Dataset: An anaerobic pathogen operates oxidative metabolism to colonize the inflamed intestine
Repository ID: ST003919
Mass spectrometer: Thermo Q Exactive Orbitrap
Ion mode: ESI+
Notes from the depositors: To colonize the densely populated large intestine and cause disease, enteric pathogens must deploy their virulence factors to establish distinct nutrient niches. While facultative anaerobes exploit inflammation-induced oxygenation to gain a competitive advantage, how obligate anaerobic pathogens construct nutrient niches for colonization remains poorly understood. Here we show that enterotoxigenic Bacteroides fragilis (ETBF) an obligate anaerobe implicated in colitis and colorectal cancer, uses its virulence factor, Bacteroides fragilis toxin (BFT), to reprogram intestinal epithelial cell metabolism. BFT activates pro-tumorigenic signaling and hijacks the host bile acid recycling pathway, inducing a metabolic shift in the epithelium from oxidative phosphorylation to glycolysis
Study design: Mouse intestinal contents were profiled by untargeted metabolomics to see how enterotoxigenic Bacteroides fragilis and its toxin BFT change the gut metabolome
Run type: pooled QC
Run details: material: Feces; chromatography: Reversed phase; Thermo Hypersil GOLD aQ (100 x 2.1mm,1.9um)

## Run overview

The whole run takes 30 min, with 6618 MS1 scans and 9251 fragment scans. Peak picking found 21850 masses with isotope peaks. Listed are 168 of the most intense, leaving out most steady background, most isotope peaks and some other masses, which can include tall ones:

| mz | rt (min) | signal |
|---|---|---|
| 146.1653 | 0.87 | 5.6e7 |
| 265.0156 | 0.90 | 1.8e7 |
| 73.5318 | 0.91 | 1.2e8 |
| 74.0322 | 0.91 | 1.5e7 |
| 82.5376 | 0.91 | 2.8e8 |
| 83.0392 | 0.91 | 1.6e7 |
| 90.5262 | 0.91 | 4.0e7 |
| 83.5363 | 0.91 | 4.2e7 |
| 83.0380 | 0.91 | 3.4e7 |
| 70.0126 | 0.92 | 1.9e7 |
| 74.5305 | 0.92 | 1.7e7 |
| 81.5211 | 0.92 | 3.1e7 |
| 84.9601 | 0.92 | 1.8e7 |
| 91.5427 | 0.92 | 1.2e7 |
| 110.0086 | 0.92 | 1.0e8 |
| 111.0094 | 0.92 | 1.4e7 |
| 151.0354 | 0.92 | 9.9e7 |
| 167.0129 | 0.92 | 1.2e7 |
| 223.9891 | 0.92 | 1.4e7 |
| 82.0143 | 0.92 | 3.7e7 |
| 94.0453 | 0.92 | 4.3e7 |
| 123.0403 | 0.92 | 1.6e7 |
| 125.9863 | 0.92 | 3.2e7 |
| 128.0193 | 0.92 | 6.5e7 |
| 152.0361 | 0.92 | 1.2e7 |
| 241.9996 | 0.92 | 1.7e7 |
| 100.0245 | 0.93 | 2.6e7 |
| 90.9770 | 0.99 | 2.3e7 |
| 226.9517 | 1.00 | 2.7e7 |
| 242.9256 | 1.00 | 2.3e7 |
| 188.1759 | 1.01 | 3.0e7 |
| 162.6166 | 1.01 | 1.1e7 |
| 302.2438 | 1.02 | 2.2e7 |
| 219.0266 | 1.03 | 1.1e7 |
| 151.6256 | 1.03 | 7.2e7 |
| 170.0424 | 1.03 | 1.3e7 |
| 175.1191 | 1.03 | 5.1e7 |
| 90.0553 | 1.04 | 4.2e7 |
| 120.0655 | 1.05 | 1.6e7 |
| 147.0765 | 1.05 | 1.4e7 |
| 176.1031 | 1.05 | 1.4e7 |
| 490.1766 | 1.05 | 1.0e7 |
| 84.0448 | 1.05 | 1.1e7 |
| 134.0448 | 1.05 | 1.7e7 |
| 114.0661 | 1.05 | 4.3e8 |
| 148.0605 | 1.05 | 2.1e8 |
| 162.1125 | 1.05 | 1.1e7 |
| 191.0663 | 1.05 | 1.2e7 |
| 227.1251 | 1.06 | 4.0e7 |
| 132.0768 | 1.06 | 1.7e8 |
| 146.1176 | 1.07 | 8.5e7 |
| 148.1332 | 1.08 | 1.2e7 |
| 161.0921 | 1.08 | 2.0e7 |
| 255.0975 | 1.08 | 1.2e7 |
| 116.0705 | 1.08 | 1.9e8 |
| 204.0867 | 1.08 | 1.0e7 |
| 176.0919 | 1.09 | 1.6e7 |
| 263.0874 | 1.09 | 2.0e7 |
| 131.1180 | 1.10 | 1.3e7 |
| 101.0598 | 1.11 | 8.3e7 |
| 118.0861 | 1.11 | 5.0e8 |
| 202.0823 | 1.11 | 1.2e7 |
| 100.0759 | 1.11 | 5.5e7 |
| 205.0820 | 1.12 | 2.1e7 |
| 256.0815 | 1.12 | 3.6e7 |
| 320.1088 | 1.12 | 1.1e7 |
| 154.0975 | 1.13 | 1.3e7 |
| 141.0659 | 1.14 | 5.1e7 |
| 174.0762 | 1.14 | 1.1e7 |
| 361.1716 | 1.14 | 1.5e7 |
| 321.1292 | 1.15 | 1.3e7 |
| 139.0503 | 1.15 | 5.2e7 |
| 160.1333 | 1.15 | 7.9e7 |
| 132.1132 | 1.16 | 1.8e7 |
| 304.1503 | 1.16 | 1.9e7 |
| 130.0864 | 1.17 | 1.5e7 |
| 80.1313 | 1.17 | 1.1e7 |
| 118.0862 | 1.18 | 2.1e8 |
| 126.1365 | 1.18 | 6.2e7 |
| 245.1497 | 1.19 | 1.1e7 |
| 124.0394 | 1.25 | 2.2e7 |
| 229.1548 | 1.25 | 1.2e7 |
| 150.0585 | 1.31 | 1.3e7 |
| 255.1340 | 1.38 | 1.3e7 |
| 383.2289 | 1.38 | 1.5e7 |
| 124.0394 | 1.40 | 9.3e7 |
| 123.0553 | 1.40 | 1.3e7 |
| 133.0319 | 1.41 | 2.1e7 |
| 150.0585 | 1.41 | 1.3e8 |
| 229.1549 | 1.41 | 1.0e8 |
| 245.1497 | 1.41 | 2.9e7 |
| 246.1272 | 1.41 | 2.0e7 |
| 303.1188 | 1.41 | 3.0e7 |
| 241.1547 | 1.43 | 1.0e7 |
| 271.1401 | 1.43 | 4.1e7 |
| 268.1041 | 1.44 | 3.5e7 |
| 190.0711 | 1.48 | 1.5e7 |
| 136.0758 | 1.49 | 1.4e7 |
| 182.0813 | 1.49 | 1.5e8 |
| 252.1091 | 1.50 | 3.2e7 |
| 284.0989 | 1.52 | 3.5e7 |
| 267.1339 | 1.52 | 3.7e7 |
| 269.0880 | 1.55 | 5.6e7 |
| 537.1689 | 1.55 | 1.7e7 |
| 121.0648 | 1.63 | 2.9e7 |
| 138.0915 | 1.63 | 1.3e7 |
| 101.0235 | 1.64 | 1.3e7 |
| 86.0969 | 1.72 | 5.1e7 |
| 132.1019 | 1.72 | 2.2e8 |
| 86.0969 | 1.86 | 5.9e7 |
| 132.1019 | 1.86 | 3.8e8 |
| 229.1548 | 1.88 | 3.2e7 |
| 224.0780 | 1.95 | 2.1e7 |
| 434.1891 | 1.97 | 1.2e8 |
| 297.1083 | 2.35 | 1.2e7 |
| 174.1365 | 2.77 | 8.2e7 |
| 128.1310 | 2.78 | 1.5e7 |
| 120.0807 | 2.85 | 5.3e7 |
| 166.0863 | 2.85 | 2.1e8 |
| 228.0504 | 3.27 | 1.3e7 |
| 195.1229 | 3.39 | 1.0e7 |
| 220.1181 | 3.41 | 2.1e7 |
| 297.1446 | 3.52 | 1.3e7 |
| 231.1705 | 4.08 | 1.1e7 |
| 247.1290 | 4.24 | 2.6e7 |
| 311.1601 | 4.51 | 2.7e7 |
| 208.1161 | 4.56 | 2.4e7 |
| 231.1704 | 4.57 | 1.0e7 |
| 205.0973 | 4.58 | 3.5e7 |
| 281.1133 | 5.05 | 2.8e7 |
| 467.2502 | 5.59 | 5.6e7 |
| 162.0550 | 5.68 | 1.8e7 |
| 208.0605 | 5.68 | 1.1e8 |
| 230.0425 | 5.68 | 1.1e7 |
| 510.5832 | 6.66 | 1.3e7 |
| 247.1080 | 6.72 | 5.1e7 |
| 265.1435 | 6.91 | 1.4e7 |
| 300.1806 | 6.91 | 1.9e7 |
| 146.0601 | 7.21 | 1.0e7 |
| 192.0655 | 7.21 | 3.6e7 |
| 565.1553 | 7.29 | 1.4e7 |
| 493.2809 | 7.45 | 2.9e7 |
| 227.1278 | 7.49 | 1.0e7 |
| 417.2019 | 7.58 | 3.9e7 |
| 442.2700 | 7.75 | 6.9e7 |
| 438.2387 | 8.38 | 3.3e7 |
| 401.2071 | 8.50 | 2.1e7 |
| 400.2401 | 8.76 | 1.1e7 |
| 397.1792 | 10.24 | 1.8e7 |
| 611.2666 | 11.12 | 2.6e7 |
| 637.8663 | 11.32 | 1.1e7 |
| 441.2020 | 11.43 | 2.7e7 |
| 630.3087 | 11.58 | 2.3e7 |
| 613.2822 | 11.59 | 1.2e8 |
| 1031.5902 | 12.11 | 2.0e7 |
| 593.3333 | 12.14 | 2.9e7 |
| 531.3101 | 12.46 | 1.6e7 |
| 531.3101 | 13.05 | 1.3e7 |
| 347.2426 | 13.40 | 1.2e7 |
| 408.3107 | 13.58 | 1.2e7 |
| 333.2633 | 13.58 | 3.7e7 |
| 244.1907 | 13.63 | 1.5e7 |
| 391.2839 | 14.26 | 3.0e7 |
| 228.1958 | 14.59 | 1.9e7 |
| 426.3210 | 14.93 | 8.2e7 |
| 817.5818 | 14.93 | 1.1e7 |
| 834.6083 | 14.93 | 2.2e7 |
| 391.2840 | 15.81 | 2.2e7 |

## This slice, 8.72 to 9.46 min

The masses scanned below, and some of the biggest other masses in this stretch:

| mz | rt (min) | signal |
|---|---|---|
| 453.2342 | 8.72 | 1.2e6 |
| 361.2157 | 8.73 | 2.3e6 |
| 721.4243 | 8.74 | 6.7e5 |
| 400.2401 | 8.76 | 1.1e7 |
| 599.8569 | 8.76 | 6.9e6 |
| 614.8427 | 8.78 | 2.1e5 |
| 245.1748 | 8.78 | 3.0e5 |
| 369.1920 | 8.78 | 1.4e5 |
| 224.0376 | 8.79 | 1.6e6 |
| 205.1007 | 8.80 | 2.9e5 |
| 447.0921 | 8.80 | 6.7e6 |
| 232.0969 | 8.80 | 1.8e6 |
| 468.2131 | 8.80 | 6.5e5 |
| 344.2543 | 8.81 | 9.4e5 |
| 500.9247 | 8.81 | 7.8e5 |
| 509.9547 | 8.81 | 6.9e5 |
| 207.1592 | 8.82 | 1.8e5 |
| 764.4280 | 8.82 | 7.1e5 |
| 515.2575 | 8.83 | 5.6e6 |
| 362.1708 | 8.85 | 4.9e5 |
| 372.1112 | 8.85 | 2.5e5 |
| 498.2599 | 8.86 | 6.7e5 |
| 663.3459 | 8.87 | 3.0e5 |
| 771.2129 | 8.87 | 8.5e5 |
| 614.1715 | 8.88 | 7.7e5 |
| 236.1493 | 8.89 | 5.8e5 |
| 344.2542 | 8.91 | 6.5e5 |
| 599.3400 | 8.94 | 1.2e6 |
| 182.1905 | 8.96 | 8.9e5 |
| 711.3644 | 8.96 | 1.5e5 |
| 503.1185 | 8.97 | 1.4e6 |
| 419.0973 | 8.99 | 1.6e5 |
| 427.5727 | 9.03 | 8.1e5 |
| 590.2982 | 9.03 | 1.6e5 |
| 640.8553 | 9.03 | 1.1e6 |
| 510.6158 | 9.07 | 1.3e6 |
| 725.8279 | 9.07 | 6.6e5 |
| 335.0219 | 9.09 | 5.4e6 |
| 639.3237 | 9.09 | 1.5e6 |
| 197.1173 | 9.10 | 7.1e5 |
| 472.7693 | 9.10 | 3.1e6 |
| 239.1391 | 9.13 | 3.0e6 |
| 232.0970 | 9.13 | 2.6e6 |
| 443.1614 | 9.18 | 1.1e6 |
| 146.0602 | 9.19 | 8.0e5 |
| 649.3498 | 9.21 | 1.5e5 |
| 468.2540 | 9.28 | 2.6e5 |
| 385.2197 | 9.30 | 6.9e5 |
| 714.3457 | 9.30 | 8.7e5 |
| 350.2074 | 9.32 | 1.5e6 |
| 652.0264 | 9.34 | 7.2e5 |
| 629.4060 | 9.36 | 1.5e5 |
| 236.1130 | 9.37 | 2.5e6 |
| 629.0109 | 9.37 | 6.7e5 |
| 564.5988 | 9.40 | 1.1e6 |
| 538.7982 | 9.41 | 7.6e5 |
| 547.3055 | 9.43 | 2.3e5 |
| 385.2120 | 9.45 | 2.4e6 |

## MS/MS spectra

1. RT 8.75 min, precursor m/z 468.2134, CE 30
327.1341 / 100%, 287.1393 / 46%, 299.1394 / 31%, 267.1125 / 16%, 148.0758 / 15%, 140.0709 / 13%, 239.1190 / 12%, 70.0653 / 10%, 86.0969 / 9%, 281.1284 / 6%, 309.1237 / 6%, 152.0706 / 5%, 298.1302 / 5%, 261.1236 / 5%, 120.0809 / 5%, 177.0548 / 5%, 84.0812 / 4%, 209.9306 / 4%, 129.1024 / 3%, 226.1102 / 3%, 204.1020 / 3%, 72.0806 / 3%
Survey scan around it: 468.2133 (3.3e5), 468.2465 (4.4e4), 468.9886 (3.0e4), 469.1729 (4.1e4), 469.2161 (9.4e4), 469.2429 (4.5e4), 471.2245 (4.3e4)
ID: Ranked ion formulas (unconfirmed): C25H30N3O6+ 0.73. Top candidate: [M+H]+ of C25H29N3O6. If C25H30N3O6+: assigned product ions: 327.1341 C18H19N2O4+, 309.1237 C18H17N2O3+, 299.1394 C17H19N2O3+, 287.1393 C16H19N2O3+, 281.1284 C17H17N2O2+, 267.1125 C16H15N2O2+, 261.1236 C14H17N2O3+, 239.1190 C15H15N2O+, 177.0548 C10H9O3+, 152.0706 C8H10NO2+, 148.0758 C9H10NO+, 140.0709 C7H10NO2+, 120.0809 C8H10N+, 86.0969 C5H12N+, 70.0653 C4H8N+. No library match.

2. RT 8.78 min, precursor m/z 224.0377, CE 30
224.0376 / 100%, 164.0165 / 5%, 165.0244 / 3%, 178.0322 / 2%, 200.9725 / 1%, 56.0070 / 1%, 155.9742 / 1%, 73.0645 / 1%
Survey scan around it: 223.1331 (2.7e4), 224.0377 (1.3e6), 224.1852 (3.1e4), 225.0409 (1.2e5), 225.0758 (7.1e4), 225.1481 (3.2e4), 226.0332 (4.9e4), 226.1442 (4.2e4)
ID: Likely formula C10H9NO3S ([M+H]+, ion C10H10NO3S+).
Peaks:
- 164.0165 C8H6NOS+ loss of C2H4O2
- 165.0244 C8H7NOS+•
- 178.0322 C9H8NOS+ loss of CH2O2
- 224.0376 C10H10NO3S+ precursor

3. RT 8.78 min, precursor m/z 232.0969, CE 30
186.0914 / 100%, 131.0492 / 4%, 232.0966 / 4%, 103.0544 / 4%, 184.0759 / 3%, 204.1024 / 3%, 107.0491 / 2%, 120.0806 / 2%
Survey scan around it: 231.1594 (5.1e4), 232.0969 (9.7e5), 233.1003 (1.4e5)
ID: The ion is C13H14NO3+. Likely class: Carboxylic acids and derivatives.
Chance of each structure for C13H13NO3 [M+H]+:
- 8% 2-(furan-2-ylamino)-3-phenylpropanoic acid, O=C(O)C(Cc1ccccc1)Nc1ccco1
- 4% O=C(O)C(Cc1ccccc1)N1CC=CC1=O (in silico)
- 88% something else
Peaks:
- 131.0492 C9H7O+ loss of C4H7NO2
- 186.0914 C12H12NO+ loss of CH2O2
- 232.0966 C13H14NO3+ precursor

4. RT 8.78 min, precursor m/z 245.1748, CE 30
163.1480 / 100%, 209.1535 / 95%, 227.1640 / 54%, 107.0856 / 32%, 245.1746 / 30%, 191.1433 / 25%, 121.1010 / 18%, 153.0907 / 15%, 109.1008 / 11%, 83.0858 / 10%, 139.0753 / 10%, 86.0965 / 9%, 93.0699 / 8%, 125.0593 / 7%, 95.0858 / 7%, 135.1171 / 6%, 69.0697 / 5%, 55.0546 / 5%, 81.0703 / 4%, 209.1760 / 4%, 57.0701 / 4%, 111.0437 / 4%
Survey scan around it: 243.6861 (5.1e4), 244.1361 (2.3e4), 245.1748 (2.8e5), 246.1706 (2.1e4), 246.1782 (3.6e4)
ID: Level 3: related to the [M+H]+ ion of 3-hydroxylauric acid, CCCCCCCCCC(O)CC(=O)O, with +CO (+27.9949 Da). Ion C13H25O4+, neutral C13H24O4. The scaffold is a hypothesis.
Peaks:
- 81.0703 C6H9+ loss of C7H16O4
- 83.0858 C6H11+ loss of C7H14O4
- 93.0699 C7H9+
- 95.0858 C7H11+ loss of C6H14O4
- 107.0856 C8H11+
- 109.1008 C8H13+ loss of C5H12O4
- 111.0437 C6H7O2+
- 121.1010 C9H13+
- 125.0593 C7H9O2+
- 135.1171 C10H15+
- 163.1480 C12H19+
- 191.1433 C13H19O+ loss of 3 H2O
- 209.1535 C13H21O2+ loss of 2 H2O
- 227.1640 C13H23O3+ loss of H2O
- 245.1746 C13H25O4+ precursor

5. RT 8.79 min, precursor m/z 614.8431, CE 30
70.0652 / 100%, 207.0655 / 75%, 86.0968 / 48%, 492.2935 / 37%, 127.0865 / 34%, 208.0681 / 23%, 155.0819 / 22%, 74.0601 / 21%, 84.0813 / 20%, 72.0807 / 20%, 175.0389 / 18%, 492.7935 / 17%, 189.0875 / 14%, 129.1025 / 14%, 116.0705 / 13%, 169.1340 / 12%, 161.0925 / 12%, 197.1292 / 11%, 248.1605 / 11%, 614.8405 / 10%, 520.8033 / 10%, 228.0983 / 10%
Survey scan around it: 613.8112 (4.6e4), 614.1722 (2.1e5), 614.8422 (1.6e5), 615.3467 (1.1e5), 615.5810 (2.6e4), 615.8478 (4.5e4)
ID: Fragments with one fitting formula: 169.1340 C9H17N2O+, 161.0925 C6H13N2O3+, 155.0819 C7H11N2O2+, 129.1025 C6H13N2O+, 127.0865 C6H11N2O+, 116.0705 C5H10NO2+, 86.0968 C5H12N+, 84.0813 C5H10N+, 74.0601 C3H8NO+, 72.0807 C4H10N+, 70.0652 C4H8N+. Often a marker: 86.0968 (leucine or isoleucine immonium), 84.0813 (lysine or pipecolate immonium), 70.0652 (proline immonium); isomers are possible. Formula: undetermined. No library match.

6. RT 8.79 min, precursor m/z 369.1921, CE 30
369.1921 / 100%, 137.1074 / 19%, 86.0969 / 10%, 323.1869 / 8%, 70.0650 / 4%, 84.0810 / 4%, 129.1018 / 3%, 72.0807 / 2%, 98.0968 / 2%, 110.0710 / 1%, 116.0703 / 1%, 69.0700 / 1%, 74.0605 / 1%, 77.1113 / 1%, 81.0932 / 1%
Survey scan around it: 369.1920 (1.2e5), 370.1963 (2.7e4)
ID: Best ion formula, uncertain: C20H25N4O3+.
Peaks:
- 69.0700 C5H9+
- 70.0650 C4H8N+
- 72.0807 C4H10N+
- 74.0605 C3H8NO+
- 84.0810 C5H10N+
- 86.0969 C5H12N+
- 98.0968 C6H12N+
- 110.0710 C5H8N3+
- 116.0703 C5H10NO2+
- 129.1018 C6H13N2O+
- 137.1074 C8H13N2+
- 323.1869 C19H23N4O+ loss of CH2O2
- 369.1921 C20H25N4O3+ precursor

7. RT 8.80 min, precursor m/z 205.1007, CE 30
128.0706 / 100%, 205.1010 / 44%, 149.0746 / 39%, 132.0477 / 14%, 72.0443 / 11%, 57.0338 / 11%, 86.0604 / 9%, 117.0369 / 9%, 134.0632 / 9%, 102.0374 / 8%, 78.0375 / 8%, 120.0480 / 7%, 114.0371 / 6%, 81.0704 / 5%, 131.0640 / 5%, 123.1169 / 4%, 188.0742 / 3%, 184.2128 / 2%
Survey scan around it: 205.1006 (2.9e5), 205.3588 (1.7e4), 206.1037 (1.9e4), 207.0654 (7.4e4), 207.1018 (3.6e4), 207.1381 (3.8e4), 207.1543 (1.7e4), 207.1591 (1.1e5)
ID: The ion is C8H17N2O2S+. Likely class: Carboxylic acids and derivatives.
Peaks:
- 57.0338 C3H5O+ loss of C5H12N2OS
- 72.0443 C3H6NO+ loss of C5H11NOS
- 78.0375 C2H8NS+ loss of C6H9NO2
- 81.0704 C6H9+ loss of C2H8N2O2S
- 86.0604 C4H8NO+ loss of C4H9NOS
- 102.0374 C4H8NS+ loss of C4H9NO2
- 114.0371 C5H8NS+ loss of C3H9NO2
- 117.0369 C5H9OS+ loss of C3H8N2O
- 120.0480 C4H10NOS+ loss of C4H7NO
- 128.0706 C6H10NO2+ loss of C2H7NS
- 131.0640 C5H11N2S+ loss of C3H6O2
- 132.0477 C5H10NOS+ loss of C3H7NO
- 134.0632 C5H12NOS+ loss of C3H5NO
- 149.0746 C5H13N2OS+ loss of C3H4O
- 205.1010 C8H17N2O2S+ precursor

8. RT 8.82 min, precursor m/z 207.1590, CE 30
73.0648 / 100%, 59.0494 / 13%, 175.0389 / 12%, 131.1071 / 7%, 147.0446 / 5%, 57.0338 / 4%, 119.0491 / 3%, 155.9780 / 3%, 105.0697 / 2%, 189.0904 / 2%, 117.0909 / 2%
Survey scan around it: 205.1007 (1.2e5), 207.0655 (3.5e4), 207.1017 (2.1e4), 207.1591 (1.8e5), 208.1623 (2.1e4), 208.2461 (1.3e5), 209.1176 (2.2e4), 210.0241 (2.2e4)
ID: Likely formula C10H22O4 ([M+H]+, ion C10H23O4+). Likely class: Organooxygen compounds.
Chance of each structure for C10H22O4 [M+H]+:
- 41% COCC(C)OCC(C)OCC(C)O
- 8% 2-[2-(2-methoxypropoxy)propoxy]propan-1-ol, COC(C)COC(C)COC(C)CO
- 5% 3-[3-(3-methoxypropoxy)propoxy]propan-1-ol, COCCCOCCCOCCCO
- 46% something else
Peaks:
- 59.0494 C3H7O+ loss of C7H16O3
- 73.0648 C4H9O+ loss of C6H14O3
- 131.1071 C7H15O2+ loss of C3H8O2

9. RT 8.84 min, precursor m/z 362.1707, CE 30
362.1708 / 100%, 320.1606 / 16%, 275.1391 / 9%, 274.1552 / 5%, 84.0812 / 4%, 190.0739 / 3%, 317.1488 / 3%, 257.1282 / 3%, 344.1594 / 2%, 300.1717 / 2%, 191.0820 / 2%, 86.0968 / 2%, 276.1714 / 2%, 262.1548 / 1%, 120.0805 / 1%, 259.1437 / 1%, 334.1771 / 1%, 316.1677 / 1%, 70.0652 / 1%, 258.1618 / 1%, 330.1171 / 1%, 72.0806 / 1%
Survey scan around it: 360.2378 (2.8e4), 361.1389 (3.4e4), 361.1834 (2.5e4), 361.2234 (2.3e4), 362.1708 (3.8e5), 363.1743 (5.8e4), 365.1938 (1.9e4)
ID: Likely formula C18H23N3O5 ([M+H]+, ion C18H24N3O5+).
Peaks:
- 70.0652 C4H8N+
- 72.0806 C4H10N+
- 84.0812 C5H10N+
- 86.0968 C5H12N+
- 120.0805 C8H10N+
- 190.0739 C10H10N2O2+•
- 191.0820 C10H11N2O2+ loss of C8H13NO3
- 257.1282 C15H17N2O2+ loss of C3H7NO3
- 259.1437 C15H19N2O2+ loss of C3H5NO3
- 262.1548 C14H20N3O2+ loss of C4H4O3
- 274.1552 C15H20N3O2+ loss of C3H4O3
- 275.1391 C15H19N2O3+ loss of C3H5NO2
- 276.1714 C15H22N3O2+ loss of C3H2O3
- 300.1717 C17H22N3O2+ loss of CH2O3
- 317.1488 C17H21N2O4+ loss of CH3NO
- 320.1606 C16H22N3O4+ loss of C2H2O
- 334.1771 C17H24N3O4+ loss of CO
- 362.1708 C18H24N3O5+ precursor

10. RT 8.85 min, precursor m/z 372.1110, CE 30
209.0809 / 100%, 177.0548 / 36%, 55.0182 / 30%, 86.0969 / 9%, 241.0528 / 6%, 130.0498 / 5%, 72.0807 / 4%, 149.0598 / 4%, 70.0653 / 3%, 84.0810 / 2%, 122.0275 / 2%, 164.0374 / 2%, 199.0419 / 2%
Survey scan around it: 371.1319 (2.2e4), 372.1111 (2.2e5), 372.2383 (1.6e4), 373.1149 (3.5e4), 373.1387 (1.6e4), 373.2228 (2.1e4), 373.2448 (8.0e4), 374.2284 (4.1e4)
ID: The ion is C16H22NO7S+.
Peaks:
- 55.0182 C3H3O+
- 72.0807 C4H10N+
- 86.0969 C5H12N+
- 130.0498 C5H8NO3+
- 177.0548 C10H9O3+ loss of C6H13NO4S
- 209.0809 C11H13O4+ loss of C5H9NO3S
- 241.0528 C11H13O4S+ loss of C5H9NO3

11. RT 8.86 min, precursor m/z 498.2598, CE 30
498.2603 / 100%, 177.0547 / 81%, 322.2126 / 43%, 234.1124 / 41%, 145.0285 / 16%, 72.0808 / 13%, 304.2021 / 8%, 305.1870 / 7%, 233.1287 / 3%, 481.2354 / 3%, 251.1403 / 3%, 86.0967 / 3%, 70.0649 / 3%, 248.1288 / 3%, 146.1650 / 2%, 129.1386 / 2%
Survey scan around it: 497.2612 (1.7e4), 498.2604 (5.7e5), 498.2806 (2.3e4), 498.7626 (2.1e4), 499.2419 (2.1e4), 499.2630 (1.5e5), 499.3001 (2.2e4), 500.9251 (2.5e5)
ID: C27H35N3O6, [M+H]+: Di-feruloyl-spermidine or an isomer (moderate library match). COc1cc(C=CC(=O)NCCCCNCCCNC(=O)C=Cc2ccc(O)c(OC)c2)ccc1O. Compound class: Benzenoids / Phenols.
Peaks:
- 145.0285 C9H5O2+
- 146.1650 C7H20N3+
- 177.0547 C10H9O3+
- 234.1124 C13H16NO3+
- 305.1870 C17H25N2O3+ loss of C10H11NO3
- 322.2126 C17H28N3O3+ loss of C10H8O3
- 498.2603 C27H36N3O6+ precursor

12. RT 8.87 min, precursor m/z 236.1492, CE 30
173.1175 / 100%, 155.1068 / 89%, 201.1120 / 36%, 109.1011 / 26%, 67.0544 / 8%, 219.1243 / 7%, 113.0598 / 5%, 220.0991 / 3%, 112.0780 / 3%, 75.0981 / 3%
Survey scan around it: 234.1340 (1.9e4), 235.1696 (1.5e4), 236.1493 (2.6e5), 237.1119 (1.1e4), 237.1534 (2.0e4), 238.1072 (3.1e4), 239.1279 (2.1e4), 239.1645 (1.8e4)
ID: The ion is C10H22NO5+.
Peaks:
- 67.0544 C5H7+
- 109.1011 C8H13+
- 113.0598 C6H9O2+
- 155.1068 C9H15O2+
- 173.1175 C9H17O3+ loss of CH5NO2
- 201.1120 C10H17O4+ loss of H2O + NH3

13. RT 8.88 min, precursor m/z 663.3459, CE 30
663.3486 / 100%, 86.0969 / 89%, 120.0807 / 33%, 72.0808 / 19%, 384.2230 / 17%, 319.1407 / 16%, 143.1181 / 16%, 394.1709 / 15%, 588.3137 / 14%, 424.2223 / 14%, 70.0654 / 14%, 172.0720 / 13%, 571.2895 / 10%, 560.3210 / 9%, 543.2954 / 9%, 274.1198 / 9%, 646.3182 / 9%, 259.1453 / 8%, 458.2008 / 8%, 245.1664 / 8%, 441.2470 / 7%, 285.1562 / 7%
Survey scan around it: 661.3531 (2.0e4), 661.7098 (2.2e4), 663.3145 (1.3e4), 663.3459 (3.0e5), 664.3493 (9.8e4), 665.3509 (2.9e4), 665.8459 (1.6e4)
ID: Likely formula C30H46N8O9 ([M+H]+, ion C30H47N8O9+). Likely class: Polypeptides.
Peaks:
- 70.0654 C4H8N+
- 72.0808 C4H10N+
- 86.0969 C5H12N+
- 120.0807 C8H10N+
- 143.1181 C7H15N2O+
- 172.0720 C6H10N3O3+
- 285.1562 C12H21N4O4+
- 384.2230 C16H34NO9+
- 441.2470 C19H33N6O6+
- 571.2895 C28H39N6O7+ loss of C2H8N2O2
- 588.3137 C28H42N7O7+ loss of C2H5NO2
- 646.3182 C30H44N7O9+ loss of NH3
- 663.3486 C30H47N8O9+ precursor

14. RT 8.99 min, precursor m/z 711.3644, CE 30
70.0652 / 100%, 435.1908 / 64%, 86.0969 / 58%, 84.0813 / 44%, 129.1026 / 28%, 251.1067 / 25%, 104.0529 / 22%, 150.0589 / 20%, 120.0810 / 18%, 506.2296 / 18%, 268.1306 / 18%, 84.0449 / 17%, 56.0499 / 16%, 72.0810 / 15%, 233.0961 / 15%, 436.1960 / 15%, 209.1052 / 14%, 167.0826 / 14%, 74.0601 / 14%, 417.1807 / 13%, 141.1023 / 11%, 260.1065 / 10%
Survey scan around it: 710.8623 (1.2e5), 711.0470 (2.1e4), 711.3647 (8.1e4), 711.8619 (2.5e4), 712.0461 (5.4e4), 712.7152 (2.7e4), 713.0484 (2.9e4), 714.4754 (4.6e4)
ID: Fragments with one fitting formula: 141.1023 C7H13N2O+, 129.1026 C6H13N2O+, 120.0810 C8H10N+, 86.0969 C5H12N+, 84.0813 C5H10N+, 84.0449 C4H6NO+, 74.0601 C3H8NO+, 72.0810 C4H10N+, 70.0652 C4H8N+, 56.0499 C3H6N+. Often a marker: 120.0810 (phenylalanine immonium), 86.0969 (leucine or isoleucine immonium), 84.0813 (lysine or pipecolate immonium); isomers are possible. Formula: undetermined. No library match. The spectrum may be mixed.

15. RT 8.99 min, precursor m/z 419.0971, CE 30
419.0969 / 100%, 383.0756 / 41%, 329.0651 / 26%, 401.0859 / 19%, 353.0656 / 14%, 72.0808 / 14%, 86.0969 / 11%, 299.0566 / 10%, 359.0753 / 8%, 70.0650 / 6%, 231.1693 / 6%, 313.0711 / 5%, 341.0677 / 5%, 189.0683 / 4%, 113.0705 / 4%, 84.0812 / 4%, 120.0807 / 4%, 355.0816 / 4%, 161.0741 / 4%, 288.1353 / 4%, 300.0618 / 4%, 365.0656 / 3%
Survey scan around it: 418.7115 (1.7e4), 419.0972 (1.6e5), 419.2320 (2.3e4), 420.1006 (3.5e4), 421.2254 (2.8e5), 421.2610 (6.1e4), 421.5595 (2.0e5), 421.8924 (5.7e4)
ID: Neutral losses: H2O to 401.0859, 2 H2O to 383.0756, C2H4O2 to 359.0753. Fragments with one fitting formula: 120.0807 C8H10N+, 86.0969 C5H12N+, 84.0812 C5H10N+, 72.0808 C4H10N+, 70.0650 C4H8N+. Often a marker: 86.0969 (leucine or isoleucine immonium); isomers are possible. Formula: undetermined. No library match.

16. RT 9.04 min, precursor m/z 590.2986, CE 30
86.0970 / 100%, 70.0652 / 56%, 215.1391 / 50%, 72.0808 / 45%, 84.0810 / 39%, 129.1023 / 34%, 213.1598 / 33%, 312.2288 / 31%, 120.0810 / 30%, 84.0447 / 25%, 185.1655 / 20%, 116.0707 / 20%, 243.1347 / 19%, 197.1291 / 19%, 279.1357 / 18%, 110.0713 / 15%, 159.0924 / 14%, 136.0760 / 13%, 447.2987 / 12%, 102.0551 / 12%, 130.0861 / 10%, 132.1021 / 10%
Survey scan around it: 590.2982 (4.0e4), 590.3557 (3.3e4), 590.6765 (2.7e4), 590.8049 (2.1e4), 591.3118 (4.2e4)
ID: Fragments with one fitting formula: 136.0760 C8H10NO+, 132.1021 C6H14NO2+, 130.0861 C6H12NO2+, 129.1023 C6H13N2O+, 120.0810 C8H10N+, 116.0707 C5H10NO2+, 110.0713 C5H8N3+, 102.0551 C4H8NO2+, 86.0970 C5H12N+, 84.0810 C5H10N+, 84.0447 C4H6NO+, 72.0808 C4H10N+, 70.0652 C4H8N+. Often a marker: 120.0810 (phenylalanine immonium), 110.0713 (histidine immonium), 86.0970 (leucine or isoleucine immonium); isomers are possible. Formula: undetermined. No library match. The spectrum may be mixed.

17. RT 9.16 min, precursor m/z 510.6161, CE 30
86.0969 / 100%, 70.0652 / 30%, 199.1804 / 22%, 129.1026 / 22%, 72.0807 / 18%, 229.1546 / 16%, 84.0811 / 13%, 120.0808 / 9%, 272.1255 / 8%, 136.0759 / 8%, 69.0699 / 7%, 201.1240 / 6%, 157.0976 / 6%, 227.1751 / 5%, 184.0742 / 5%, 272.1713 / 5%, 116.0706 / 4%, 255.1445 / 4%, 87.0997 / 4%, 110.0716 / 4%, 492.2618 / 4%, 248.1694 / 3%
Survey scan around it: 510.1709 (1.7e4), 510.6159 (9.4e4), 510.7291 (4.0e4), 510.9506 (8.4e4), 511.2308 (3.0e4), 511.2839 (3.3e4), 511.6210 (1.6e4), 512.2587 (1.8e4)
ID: Fragments with one fitting formula: 157.0976 C7H13N2O2+, 136.0759 C8H10NO+, 129.1026 C6H13N2O+, 120.0808 C8H10N+, 86.0969 C5H12N+, 84.0811 C5H10N+, 72.0807 C4H10N+, 70.0652 C4H8N+, 69.0699 C5H9+. Often a marker: 70.0652 (proline immonium); isomers are possible. Formula: undetermined. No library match. The spectrum may be mixed.

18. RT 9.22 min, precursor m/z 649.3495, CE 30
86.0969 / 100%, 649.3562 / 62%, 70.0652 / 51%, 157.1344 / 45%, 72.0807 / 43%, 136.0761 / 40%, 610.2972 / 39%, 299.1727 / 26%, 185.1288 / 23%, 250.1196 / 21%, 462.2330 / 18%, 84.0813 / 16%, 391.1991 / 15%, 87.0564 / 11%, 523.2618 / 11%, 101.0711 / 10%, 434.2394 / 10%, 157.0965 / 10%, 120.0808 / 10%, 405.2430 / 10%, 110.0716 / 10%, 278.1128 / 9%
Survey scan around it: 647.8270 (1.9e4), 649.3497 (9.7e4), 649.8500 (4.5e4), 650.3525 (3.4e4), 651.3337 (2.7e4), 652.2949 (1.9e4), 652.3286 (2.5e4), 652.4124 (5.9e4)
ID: Fragments with one fitting formula: 136.0761 C8H10NO+, 120.0808 C8H10N+, 110.0716 C5H8N3+, 101.0711 C4H9N2O+, 86.0969 C5H12N+, 84.0813 C5H10N+, 72.0807 C4H10N+, 70.0652 C4H8N+. Often a marker: 136.0761 (tyrosine immonium), 86.0969 (leucine or isoleucine immonium), 84.0813 (lysine or pipecolate immonium); isomers are possible. Formula: undetermined. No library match.

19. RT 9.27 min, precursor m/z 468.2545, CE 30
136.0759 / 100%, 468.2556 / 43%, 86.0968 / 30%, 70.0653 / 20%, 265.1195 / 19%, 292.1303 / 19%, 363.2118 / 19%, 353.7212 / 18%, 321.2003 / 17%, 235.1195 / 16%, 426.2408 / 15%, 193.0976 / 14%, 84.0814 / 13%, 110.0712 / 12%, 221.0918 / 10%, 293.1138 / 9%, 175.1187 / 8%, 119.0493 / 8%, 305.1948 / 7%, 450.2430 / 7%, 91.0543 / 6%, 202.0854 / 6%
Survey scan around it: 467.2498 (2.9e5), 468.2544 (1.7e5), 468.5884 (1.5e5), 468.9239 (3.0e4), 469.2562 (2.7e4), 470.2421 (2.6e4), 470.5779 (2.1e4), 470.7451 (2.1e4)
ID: Best ion formula, uncertain: C22H35N4O7+. The selected precursor is its M+1 isotope peak.

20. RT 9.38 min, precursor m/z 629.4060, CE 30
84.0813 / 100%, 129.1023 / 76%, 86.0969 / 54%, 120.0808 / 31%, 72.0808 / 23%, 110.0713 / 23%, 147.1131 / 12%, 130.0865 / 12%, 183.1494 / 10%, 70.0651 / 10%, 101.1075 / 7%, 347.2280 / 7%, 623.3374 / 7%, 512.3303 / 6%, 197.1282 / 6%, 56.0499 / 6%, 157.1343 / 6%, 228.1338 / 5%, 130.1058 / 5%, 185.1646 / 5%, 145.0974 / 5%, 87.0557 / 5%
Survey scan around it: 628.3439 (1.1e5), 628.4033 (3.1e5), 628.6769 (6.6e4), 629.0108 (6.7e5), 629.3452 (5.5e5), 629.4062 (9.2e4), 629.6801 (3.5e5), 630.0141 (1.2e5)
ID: Likely formula C29H53N7O8 ([M+H]+, ion C29H54N7O8+). Likely class: Carboxylic acids and derivatives. The selected precursor is its M+1 isotope peak. The spectrum may be mixed.

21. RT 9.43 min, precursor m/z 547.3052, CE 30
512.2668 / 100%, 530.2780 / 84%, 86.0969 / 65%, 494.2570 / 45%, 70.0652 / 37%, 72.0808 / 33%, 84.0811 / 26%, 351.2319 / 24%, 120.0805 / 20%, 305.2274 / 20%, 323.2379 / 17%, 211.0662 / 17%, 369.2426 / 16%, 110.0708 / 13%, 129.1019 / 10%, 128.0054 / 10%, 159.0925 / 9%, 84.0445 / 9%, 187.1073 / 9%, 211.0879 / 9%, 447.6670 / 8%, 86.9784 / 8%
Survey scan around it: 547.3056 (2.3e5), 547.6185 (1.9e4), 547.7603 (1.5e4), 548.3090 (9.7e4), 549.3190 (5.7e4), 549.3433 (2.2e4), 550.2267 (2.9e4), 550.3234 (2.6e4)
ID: Best ion formula, uncertain: C26H47N2O8S+. This ion alone may not settle the call.
Peaks:
- 70.0652 C4H8N+
- 72.0808 C4H10N+
- 84.0445 C4H6NO+
- 84.0811 C5H10N+
- 86.0969 C5H12N+
- 120.0805 C8H10N+
- 129.1019 C6H13N2O+
- 159.0925 C10H11N2+
- 187.1073 C8H15N2O3+
- 211.0662 C10H13NO2S+•
- 305.2274 C23H29+
- 323.2379 C23H31O+
- 494.2570 C26H40NO6S+ loss of 2 H2O + NH3
- 512.2668 C26H42NO7S+ loss of H2O + NH3
- 530.2780 C26H44NO8S+ loss of NH3

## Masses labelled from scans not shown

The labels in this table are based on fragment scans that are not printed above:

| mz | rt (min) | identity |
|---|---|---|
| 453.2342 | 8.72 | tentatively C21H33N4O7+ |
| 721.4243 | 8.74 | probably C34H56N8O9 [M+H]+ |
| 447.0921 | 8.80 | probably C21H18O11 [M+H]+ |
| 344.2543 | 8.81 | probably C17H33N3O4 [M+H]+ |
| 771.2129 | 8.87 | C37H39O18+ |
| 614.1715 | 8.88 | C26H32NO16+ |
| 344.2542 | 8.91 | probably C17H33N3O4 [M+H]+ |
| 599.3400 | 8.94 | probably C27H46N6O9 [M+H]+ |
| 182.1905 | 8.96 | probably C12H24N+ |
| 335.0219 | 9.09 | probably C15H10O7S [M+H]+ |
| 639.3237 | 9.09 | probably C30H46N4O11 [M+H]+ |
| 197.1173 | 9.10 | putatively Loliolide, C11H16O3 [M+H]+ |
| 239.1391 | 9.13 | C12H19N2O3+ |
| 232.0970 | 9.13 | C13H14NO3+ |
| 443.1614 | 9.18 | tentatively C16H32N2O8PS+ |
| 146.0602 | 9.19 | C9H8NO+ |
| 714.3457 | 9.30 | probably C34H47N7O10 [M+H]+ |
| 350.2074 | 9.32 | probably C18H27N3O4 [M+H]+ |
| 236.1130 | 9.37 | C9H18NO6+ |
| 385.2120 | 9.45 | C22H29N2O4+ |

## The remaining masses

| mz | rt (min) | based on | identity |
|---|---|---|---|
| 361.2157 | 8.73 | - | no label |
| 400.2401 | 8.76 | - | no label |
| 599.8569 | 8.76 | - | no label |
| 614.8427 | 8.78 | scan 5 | no label |
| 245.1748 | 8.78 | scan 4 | probably C13H24O4 [M+H]+ |
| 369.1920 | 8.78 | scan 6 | tentatively C20H25N4O3+ |
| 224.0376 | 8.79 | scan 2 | probably C10H9NO3S [M+H]+ |
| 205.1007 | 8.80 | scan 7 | C8H17N2O2S+ |
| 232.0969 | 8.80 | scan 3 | C13H14NO3+ |
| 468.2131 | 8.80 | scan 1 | no label |
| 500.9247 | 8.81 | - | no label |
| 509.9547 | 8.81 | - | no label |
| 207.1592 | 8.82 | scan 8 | probably C10H22O4 [M+H]+ |
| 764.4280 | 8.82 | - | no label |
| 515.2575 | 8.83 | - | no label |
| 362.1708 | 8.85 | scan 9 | probably C18H23N3O5 [M+H]+ |
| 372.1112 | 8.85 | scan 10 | C16H22NO7S+ |
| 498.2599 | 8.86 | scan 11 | tentatively Di-feruloyl-spermidine or an isomer, C27H35N3O6 [M+H]+ |
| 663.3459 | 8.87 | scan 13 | probably C30H46N8O9 [M+H]+ |
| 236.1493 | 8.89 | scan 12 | C10H22NO5+ |
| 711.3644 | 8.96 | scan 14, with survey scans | probably an isotope peak of 710.8628 |
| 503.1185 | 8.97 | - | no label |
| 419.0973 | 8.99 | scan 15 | no label |
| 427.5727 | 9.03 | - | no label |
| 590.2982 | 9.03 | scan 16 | no label |
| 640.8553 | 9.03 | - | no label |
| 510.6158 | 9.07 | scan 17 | no label |
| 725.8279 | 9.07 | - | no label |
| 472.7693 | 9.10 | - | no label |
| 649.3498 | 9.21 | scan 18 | no label |
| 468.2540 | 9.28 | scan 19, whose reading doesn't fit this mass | no label |
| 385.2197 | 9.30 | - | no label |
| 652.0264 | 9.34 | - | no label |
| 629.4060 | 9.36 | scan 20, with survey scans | probably an isotope peak of 628.4031 |
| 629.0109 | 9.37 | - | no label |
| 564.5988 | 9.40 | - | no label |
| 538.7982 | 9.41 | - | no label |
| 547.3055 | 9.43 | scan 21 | tentatively C26H47N2O8S+ |